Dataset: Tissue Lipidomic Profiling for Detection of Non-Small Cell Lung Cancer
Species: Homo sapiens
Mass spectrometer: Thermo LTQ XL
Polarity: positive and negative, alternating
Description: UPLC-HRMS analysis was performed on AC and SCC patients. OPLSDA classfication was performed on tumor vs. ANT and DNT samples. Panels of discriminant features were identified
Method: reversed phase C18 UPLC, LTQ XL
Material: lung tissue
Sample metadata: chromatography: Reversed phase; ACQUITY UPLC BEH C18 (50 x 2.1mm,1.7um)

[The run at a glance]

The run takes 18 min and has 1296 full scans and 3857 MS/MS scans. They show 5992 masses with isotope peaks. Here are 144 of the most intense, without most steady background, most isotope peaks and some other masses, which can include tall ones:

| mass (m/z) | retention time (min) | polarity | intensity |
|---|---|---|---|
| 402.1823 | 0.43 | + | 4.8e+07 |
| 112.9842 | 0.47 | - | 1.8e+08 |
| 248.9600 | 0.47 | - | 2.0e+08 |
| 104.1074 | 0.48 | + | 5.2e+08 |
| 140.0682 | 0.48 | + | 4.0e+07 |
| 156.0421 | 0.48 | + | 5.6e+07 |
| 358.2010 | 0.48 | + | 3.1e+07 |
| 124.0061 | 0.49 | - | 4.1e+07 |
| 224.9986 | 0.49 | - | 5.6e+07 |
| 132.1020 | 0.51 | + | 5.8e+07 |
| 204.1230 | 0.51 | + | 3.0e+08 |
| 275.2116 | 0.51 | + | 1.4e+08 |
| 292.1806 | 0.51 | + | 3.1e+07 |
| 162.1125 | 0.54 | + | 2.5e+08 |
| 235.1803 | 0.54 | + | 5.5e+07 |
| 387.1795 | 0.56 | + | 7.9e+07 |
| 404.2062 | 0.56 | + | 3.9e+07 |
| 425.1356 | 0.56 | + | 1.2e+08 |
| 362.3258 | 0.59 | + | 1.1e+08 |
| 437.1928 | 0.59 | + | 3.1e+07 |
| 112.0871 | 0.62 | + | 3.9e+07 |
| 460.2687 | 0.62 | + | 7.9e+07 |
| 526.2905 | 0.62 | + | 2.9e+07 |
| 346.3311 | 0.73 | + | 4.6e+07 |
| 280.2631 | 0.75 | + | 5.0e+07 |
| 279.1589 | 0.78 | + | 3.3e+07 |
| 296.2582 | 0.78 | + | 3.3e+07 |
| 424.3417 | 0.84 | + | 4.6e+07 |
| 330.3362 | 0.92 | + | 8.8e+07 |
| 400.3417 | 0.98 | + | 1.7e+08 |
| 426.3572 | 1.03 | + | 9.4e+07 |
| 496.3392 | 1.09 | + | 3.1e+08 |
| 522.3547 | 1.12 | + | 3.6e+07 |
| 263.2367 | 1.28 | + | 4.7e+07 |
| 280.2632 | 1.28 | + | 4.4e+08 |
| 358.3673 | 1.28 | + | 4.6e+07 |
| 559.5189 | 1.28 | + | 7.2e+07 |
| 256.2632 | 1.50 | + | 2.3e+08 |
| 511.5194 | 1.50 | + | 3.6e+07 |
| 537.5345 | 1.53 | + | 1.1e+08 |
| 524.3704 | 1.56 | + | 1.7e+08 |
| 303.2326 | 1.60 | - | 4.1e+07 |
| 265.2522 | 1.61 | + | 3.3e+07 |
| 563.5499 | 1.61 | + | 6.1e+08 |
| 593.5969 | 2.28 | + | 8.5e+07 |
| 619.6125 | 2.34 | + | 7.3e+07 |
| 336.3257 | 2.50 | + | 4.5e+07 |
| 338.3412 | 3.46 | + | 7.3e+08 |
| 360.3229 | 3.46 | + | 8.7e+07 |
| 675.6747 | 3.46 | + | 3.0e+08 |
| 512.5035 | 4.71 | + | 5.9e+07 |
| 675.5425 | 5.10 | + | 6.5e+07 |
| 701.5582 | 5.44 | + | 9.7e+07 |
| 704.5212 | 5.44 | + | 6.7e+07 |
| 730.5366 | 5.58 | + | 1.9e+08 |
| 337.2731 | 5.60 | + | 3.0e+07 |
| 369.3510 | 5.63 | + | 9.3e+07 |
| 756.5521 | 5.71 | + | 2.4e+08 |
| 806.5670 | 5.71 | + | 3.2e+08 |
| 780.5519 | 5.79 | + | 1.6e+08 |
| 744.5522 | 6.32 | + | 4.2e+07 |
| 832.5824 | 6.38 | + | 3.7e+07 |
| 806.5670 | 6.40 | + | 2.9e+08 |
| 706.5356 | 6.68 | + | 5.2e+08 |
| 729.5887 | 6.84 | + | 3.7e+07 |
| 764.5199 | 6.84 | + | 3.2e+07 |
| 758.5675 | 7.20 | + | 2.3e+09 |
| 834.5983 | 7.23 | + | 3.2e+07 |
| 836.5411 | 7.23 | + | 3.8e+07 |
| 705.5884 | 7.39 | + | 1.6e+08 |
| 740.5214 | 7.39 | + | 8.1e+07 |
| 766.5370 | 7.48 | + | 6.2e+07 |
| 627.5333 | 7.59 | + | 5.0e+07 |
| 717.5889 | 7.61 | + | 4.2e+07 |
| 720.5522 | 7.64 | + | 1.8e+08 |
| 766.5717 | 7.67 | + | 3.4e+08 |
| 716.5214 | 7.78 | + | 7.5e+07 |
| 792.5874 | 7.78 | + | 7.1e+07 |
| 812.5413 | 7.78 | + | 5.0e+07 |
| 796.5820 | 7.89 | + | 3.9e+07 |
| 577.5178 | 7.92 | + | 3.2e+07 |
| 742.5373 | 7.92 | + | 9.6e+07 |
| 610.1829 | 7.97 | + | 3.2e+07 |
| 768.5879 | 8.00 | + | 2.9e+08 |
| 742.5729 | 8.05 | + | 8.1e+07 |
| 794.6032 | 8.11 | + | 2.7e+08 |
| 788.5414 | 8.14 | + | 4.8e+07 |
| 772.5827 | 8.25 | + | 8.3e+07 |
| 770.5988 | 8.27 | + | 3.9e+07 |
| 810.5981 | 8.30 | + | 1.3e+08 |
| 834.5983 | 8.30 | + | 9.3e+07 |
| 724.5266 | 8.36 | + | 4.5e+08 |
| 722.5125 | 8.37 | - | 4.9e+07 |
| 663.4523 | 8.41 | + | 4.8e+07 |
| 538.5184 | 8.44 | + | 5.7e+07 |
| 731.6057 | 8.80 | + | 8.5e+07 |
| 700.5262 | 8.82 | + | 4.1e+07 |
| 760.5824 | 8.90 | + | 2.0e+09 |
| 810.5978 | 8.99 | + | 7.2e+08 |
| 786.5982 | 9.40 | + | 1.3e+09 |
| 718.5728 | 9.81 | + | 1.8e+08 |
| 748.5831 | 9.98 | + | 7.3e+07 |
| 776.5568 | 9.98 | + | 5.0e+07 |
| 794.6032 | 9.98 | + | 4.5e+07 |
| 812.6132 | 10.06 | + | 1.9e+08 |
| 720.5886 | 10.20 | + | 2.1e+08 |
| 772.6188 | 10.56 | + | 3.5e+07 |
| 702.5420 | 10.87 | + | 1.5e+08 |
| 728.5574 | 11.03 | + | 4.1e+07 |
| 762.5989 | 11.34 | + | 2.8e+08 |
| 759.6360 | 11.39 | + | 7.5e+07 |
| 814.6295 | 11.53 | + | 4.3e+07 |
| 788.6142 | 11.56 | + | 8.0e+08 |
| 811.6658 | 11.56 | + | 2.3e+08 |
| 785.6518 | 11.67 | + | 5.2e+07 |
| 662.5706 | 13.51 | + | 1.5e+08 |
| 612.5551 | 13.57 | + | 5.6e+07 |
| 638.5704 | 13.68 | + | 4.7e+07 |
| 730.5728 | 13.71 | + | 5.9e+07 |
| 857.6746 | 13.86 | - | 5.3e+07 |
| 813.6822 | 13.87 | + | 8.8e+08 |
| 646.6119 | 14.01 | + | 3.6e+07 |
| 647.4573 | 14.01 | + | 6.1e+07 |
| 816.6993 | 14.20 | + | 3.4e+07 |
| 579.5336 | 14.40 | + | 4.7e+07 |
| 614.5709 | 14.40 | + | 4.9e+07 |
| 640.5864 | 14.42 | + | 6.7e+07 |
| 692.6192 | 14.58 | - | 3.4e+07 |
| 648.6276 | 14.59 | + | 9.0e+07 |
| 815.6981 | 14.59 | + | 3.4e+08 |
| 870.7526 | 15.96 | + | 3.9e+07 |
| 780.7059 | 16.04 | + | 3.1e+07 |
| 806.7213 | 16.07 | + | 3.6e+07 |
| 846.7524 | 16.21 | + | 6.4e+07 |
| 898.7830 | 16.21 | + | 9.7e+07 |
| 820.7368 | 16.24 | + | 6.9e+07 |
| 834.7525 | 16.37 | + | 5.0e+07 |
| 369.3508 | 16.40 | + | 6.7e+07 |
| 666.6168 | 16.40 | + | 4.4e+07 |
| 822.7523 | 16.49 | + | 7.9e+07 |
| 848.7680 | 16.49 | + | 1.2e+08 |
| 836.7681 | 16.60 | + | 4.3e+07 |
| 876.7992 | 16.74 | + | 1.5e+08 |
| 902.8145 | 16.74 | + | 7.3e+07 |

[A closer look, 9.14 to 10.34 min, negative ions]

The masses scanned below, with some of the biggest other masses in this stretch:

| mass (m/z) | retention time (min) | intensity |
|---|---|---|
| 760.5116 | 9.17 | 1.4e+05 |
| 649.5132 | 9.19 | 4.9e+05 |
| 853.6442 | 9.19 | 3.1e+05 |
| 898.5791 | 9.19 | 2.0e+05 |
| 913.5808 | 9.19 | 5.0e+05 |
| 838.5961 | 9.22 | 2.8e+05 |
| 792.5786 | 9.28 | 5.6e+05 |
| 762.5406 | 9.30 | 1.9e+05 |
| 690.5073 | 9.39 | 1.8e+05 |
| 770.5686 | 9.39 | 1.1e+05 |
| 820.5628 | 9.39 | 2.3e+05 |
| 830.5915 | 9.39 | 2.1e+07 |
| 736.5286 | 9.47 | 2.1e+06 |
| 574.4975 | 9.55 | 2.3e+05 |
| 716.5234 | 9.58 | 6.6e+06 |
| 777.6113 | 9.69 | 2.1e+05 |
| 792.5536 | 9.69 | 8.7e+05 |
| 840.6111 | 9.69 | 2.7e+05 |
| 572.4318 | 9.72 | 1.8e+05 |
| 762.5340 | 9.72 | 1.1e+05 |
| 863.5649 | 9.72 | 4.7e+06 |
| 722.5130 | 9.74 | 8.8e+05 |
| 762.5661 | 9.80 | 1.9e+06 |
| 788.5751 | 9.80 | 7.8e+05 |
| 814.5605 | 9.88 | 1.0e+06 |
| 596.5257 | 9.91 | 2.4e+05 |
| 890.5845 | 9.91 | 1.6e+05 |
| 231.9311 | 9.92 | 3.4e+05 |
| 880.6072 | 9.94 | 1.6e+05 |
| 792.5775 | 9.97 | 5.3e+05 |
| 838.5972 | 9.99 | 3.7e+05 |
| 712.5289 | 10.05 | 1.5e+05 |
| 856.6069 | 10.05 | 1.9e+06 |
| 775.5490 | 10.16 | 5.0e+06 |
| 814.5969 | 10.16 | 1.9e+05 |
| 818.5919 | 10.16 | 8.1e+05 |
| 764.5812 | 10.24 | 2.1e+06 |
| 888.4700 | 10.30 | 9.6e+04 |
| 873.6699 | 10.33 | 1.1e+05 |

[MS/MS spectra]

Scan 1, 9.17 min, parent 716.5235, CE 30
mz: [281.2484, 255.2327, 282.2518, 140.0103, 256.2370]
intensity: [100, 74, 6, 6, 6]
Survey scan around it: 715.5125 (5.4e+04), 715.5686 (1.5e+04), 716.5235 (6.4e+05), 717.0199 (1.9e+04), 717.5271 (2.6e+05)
Fragments are those of a phosphatidylethanolamine. Mass fits PE 16:0_18:1, C39H76NO8P, as [M-H]-.
Annotated peaks: 281.2484 = C18H33O2-; 255.2327 = C16H31O2-

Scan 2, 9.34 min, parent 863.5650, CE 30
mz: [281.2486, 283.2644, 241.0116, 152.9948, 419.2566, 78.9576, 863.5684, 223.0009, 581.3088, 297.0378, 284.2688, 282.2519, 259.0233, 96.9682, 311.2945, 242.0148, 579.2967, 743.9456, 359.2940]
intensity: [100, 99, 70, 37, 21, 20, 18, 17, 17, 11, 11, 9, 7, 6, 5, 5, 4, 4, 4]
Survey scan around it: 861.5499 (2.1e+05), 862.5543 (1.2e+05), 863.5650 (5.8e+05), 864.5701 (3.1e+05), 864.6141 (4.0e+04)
[M-H]- of PI 18:0_18:1, C45H85O13P (rule-based lipid annotation).
Annotated peaks: 863.5684 = C45H84O13P- precursor; 581.3088 = C27H50O11P-; 419.2566 = C21H40O6P-; 359.2940 = C24H39O2-; 311.2945 = C20H39O2-; 297.0378 = C9H14O9P-; 283.2644 = C18H35O2-; 281.2486 = C18H33O2-; 259.0233 = C6H12O9P-; 241.0116 = C6H10O8P-; 223.0009 = C6H8O7P-; 152.9948 = C3H6O5P-

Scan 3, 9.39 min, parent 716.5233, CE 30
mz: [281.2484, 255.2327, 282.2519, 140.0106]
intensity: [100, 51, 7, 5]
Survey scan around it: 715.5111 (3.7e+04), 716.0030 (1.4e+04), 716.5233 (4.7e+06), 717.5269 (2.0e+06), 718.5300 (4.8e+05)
PE 16:0_18:1, C39H76NO8P, [M-H]-; phosphatidylethanolamine by its class-specific fragments.
Annotated peaks: 281.2484 = C18H33O2-; 255.2327 = C16H31O2-

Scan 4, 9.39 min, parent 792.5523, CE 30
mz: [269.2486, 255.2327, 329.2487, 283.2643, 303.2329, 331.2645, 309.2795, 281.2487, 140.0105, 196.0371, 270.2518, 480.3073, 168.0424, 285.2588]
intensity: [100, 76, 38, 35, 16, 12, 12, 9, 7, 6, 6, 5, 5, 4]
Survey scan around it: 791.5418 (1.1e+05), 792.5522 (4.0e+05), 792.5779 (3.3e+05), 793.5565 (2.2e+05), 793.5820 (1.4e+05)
phosphatidylethanolamine; PE 40:5; C45H80NO8P; [M-H]-.
Annotated peaks: 480.3073 = C23H47NO7P-; 331.2645 = C22H35O2-; 329.2487 = C22H33O2-; 309.2795 = C20H37O2-; 303.2329 = C20H31O2-; 285.2588 = C21H33-; 283.2643 = C18H35O2-; 281.2487 = C18H33O2-; 269.2486 = C17H33O2-; 255.2327 = C16H31O2-; 196.0371 = C5H11NO5P-; 168.0424 = C4H11NO4P-

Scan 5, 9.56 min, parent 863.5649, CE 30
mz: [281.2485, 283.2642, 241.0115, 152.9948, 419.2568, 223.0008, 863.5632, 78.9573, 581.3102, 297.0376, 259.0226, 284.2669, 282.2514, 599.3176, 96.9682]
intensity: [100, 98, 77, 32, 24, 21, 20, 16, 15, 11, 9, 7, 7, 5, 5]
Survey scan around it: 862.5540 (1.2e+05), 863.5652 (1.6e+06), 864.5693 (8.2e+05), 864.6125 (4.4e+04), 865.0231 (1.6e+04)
The fragments point to phosphatidylinositol: PI 18:0_18:1, C45H85O13P, [M-H]-.
Annotated peaks: 863.5632 = C45H84O13P- precursor; 599.3176 = C27H52O12P-; 581.3102 = C27H50O11P-; 419.2568 = C21H40O6P-; 297.0376 = C9H14O9P-; 283.2642 = C18H35O2-; 281.2485 = C18H33O2-; 259.0226 = C6H12O9P-; 241.0115 = C6H10O8P-; 223.0008 = C6H8O7P-; 152.9948 = C3H6O5P-

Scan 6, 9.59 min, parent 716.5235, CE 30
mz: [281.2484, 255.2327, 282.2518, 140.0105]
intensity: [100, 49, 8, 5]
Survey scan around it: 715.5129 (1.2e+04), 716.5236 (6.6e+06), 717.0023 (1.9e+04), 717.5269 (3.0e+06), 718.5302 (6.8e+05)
PE 16:0_18:1, C39H76NO8P, [M-H]-; phosphatidylethanolamine by its class-specific fragments.
Annotated peaks: 281.2484 = C18H33O2-; 255.2327 = C16H31O2-

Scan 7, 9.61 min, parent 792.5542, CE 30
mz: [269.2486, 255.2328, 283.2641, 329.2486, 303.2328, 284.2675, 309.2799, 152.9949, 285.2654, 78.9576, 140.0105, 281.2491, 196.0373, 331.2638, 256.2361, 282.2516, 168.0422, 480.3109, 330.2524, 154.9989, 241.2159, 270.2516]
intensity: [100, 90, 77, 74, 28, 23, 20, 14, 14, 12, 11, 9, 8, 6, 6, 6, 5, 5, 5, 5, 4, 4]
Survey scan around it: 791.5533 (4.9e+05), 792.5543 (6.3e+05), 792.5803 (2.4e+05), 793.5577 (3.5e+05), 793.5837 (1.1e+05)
Level 3: PE 18:0_22:5 | C45H80NO8P | [M-H]-.
Annotated peaks: 480.3109 = C23H47NO7P-; 331.2638 = C22H35O2-; 329.2486 = C22H33O2-; 309.2799 = C20H37O2-; 303.2328 = C20H31O2-; 283.2641 = C18H35O2-; 281.2491 = C18H33O2-; 269.2486 = C17H33O2-; 255.2328 = C16H31O2-; 196.0373 = C5H11NO5P-; 168.0422 = C4H11NO4P-; 152.9949 = C3H6O5P-; 140.0105 = C6H4O4-•

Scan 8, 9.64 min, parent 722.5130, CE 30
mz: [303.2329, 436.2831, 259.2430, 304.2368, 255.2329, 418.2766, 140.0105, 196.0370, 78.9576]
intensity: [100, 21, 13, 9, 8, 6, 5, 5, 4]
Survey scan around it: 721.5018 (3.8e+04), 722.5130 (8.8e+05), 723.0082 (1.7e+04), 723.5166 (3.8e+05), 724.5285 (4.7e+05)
C41H73NO7P-; most likely C41H74NO7P as [M-H]-. No structure assigned. Likely class: Glycerophospholipids.
Annotated peaks: 436.2831 = C21H43NO6P-; 303.2329 = C20H31O2-; 259.2430 = C19H31-; 255.2329 = C16H31O2-; 196.0370 = C5H11NO5P-

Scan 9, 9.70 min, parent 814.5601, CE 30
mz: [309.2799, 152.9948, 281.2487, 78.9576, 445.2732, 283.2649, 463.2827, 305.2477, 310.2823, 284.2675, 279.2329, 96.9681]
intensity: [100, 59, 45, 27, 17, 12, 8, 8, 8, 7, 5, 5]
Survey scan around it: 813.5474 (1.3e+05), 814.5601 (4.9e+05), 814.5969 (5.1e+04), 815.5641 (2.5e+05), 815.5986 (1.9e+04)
C44H81NO10P-; most likely C44H82NO10P as [M-H]-. No structure assigned. Likely class: Glycerophospholipids.
Annotated peaks: 463.2827 = C23H44O7P-; 309.2799 = C20H37O2-; 305.2477 = C20H33O2-; 283.2649 = C18H35O2-; 281.2487 = C18H33O2-; 279.2329 = C18H31O2-; 152.9948 = C3H6O5P-

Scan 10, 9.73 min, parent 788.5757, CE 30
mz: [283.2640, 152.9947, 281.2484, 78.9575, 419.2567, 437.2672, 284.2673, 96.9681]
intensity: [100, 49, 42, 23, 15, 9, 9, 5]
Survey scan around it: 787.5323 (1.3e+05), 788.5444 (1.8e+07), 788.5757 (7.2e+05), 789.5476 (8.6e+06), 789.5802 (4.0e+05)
C43H83NO9P-; most likely C43H84NO9P as [M-H]-. No structure assigned. Likely class: Glycerophospholipids. The spectrum may be mixed.
Annotated peaks: 437.2672 = C21H42O7P-; 419.2567 = C21H40O6P-; 283.2640 = C18H35O2-; 281.2484 = C18H33O2-; 152.9947 = C3H6O5P-

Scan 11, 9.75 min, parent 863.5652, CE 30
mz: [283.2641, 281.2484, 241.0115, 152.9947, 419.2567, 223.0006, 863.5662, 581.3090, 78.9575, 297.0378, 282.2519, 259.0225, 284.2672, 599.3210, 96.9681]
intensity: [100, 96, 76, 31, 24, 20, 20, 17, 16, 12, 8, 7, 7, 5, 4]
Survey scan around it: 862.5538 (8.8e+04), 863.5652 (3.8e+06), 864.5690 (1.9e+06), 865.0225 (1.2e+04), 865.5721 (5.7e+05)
phosphatidylinositol; PI 18:0_18:1; C45H85O13P; [M-H]-.
Annotated peaks: 863.5662 = C45H84O13P- precursor; 599.3210 = C27H52O12P-; 581.3090 = C27H50O11P-; 419.2567 = C21H40O6P-; 297.0378 = C9H14O9P-; 283.2641 = C18H35O2-; 281.2484 = C18H33O2-; 259.0225 = C6H12O9P-; 241.0115 = C6H10O8P-; 223.0006 = C6H8O7P-; 152.9947 = C3H6O5P-

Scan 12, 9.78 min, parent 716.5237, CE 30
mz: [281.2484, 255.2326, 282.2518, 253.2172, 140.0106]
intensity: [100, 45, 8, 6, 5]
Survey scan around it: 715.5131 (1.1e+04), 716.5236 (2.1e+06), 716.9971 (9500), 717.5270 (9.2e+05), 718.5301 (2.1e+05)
PE 16:0_18:1, C39H76NO8P, [M-H]-; phosphatidylethanolamine by its class-specific fragments.
Annotated peaks: 281.2484 = C18H33O2-; 255.2326 = C16H31O2-; 253.2172 = C16H29O2-

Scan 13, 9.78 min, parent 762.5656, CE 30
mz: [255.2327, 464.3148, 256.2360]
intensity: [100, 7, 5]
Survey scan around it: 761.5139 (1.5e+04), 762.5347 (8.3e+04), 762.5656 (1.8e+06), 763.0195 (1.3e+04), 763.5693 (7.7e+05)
C41H81NO9P-; most likely C40H80NO7P as [M+HCOO]-. No structure assigned. Likely class: Glycerophospholipids.
Annotated peaks: 464.3148 = C23H47NO6P-; 255.2327 = C16H31O2-

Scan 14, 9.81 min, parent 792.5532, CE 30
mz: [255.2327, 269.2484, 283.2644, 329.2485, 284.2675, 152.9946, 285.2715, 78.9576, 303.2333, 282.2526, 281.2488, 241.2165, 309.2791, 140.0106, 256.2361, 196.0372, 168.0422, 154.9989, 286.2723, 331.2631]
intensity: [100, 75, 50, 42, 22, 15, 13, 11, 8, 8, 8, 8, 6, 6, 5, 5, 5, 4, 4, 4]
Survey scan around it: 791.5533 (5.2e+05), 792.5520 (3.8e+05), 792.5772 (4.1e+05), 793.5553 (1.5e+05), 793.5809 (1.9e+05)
C45H79NO8P-; most likely C45H80NO8P as [M-H]-. No structure assigned. Likely class: Glycerophospholipids.
Annotated peaks: 331.2631 = C22H35O2-; 329.2485 = C22H33O2-; 309.2791 = C20H37O2-; 303.2333 = C20H31O2-; 283.2644 = C18H35O2-; 281.2488 = C18H33O2-; 269.2484 = C17H33O2-; 255.2327 = C16H31O2-; 241.2165 = C15H29O2-; 196.0372 = C5H11NO5P-; 168.0422 = C4H11NO4P-

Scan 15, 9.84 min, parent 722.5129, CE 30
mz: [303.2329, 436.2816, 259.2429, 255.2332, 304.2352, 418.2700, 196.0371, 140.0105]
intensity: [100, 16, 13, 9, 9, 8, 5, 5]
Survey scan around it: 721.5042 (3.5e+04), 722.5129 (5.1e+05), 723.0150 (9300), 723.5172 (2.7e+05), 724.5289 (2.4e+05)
C41H73NO7P-; most likely C41H74NO7P as [M-H]-. No structure assigned. Likely class: Glycerophospholipids.
Annotated peaks: 436.2816 = C21H43NO6P-; 303.2329 = C20H31O2-; 259.2429 = C19H31-; 255.2332 = C16H31O2-; 196.0371 = C5H11NO5P-

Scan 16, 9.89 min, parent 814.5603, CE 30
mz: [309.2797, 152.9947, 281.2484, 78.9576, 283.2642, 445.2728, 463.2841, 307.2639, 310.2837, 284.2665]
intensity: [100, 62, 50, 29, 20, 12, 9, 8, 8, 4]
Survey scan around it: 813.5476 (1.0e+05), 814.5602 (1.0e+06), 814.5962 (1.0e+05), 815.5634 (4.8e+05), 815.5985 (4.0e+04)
The ion is C44H81NO10P-. Likely class: Glycerophospholipids.
Annotated peaks: 463.2841 = C23H44O7P-; 309.2797 = C20H37O2-; 307.2639 = C20H35O2-; 283.2642 = C18H35O2-; 281.2484 = C18H33O2-; 152.9947 = C3H6O5P-

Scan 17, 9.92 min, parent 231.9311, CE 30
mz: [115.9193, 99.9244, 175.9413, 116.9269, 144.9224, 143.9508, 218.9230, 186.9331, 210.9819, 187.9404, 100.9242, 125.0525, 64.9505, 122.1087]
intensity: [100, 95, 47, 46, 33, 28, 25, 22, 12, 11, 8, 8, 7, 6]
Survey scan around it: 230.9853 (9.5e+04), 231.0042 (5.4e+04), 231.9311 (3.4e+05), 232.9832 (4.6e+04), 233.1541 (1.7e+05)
Reads as inorganic or metal-containing ion.

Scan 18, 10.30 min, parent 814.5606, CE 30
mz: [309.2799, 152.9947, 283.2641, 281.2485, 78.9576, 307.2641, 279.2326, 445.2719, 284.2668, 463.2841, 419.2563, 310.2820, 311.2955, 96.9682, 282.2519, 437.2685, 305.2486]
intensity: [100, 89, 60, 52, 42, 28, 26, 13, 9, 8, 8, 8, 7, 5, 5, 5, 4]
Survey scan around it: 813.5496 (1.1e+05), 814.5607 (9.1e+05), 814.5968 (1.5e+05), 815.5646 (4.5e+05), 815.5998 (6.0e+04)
The ion is C44H81NO10P-. Likely class: Glycerophospholipids.
Annotated peaks: 463.2841 = C23H44O7P-; 445.2719 = C23H42O6P-; 419.2563 = C21H40O6P-; 311.2955 = C20H39O2-; 309.2799 = C20H37O2-; 307.2641 = C20H35O2-; 305.2486 = C20H33O2-; 283.2641 = C18H35O2-; 281.2485 = C18H33O2-; 279.2326 = C18H31O2-; 152.9947 = C3H6O5P-

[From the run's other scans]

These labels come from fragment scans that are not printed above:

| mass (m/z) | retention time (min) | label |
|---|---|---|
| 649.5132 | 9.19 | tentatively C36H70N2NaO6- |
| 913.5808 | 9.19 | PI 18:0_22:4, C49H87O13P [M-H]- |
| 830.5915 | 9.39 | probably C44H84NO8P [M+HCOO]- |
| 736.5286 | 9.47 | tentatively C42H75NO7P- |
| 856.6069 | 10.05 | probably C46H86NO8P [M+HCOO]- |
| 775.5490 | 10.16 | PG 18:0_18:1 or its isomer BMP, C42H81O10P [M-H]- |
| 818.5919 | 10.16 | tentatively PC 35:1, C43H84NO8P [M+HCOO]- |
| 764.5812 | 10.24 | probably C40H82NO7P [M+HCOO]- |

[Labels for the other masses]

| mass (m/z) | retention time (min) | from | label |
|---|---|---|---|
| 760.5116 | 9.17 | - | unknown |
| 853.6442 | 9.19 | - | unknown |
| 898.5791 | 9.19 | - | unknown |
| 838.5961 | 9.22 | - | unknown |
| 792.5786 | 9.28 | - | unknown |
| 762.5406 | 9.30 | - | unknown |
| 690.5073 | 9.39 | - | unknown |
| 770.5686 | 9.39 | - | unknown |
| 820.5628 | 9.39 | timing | probably [M+Cl]- of the molecule that gives 830.5915 (C44H84NO8P) |
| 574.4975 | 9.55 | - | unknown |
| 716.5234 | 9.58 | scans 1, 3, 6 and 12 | PE 16:0_18:1, C39H76NO8P [M-H]- |
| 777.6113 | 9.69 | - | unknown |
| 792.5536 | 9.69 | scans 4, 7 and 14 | PE 40:5, C45H80NO8P [M-H]- |
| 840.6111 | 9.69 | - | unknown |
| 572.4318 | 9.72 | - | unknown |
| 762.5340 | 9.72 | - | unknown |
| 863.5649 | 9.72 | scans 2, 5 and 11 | PI 18:0_18:1, C45H85O13P [M-H]- |
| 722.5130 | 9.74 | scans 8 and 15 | probably C41H74NO7P [M-H]- |
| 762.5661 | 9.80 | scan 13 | probably C40H80NO7P [M+HCOO]- |
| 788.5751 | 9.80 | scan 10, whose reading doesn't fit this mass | unknown |
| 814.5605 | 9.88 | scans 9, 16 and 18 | probably C44H82NO10P [M-H]- |
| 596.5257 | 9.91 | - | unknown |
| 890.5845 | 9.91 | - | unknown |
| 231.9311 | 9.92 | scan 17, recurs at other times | probably an inorganic or metal-containing ion (perhaps background, or a peak's tail) |
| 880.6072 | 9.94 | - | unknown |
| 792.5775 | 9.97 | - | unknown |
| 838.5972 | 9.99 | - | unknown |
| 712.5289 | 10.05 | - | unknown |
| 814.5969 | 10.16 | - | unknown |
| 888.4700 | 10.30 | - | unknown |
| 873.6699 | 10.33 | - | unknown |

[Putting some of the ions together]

- At 9.39 min, 2 masses probably come from one molecule, C44H84NO8P: 830.5915 [M+HCOO]- and 820.5628 [M+Cl]-.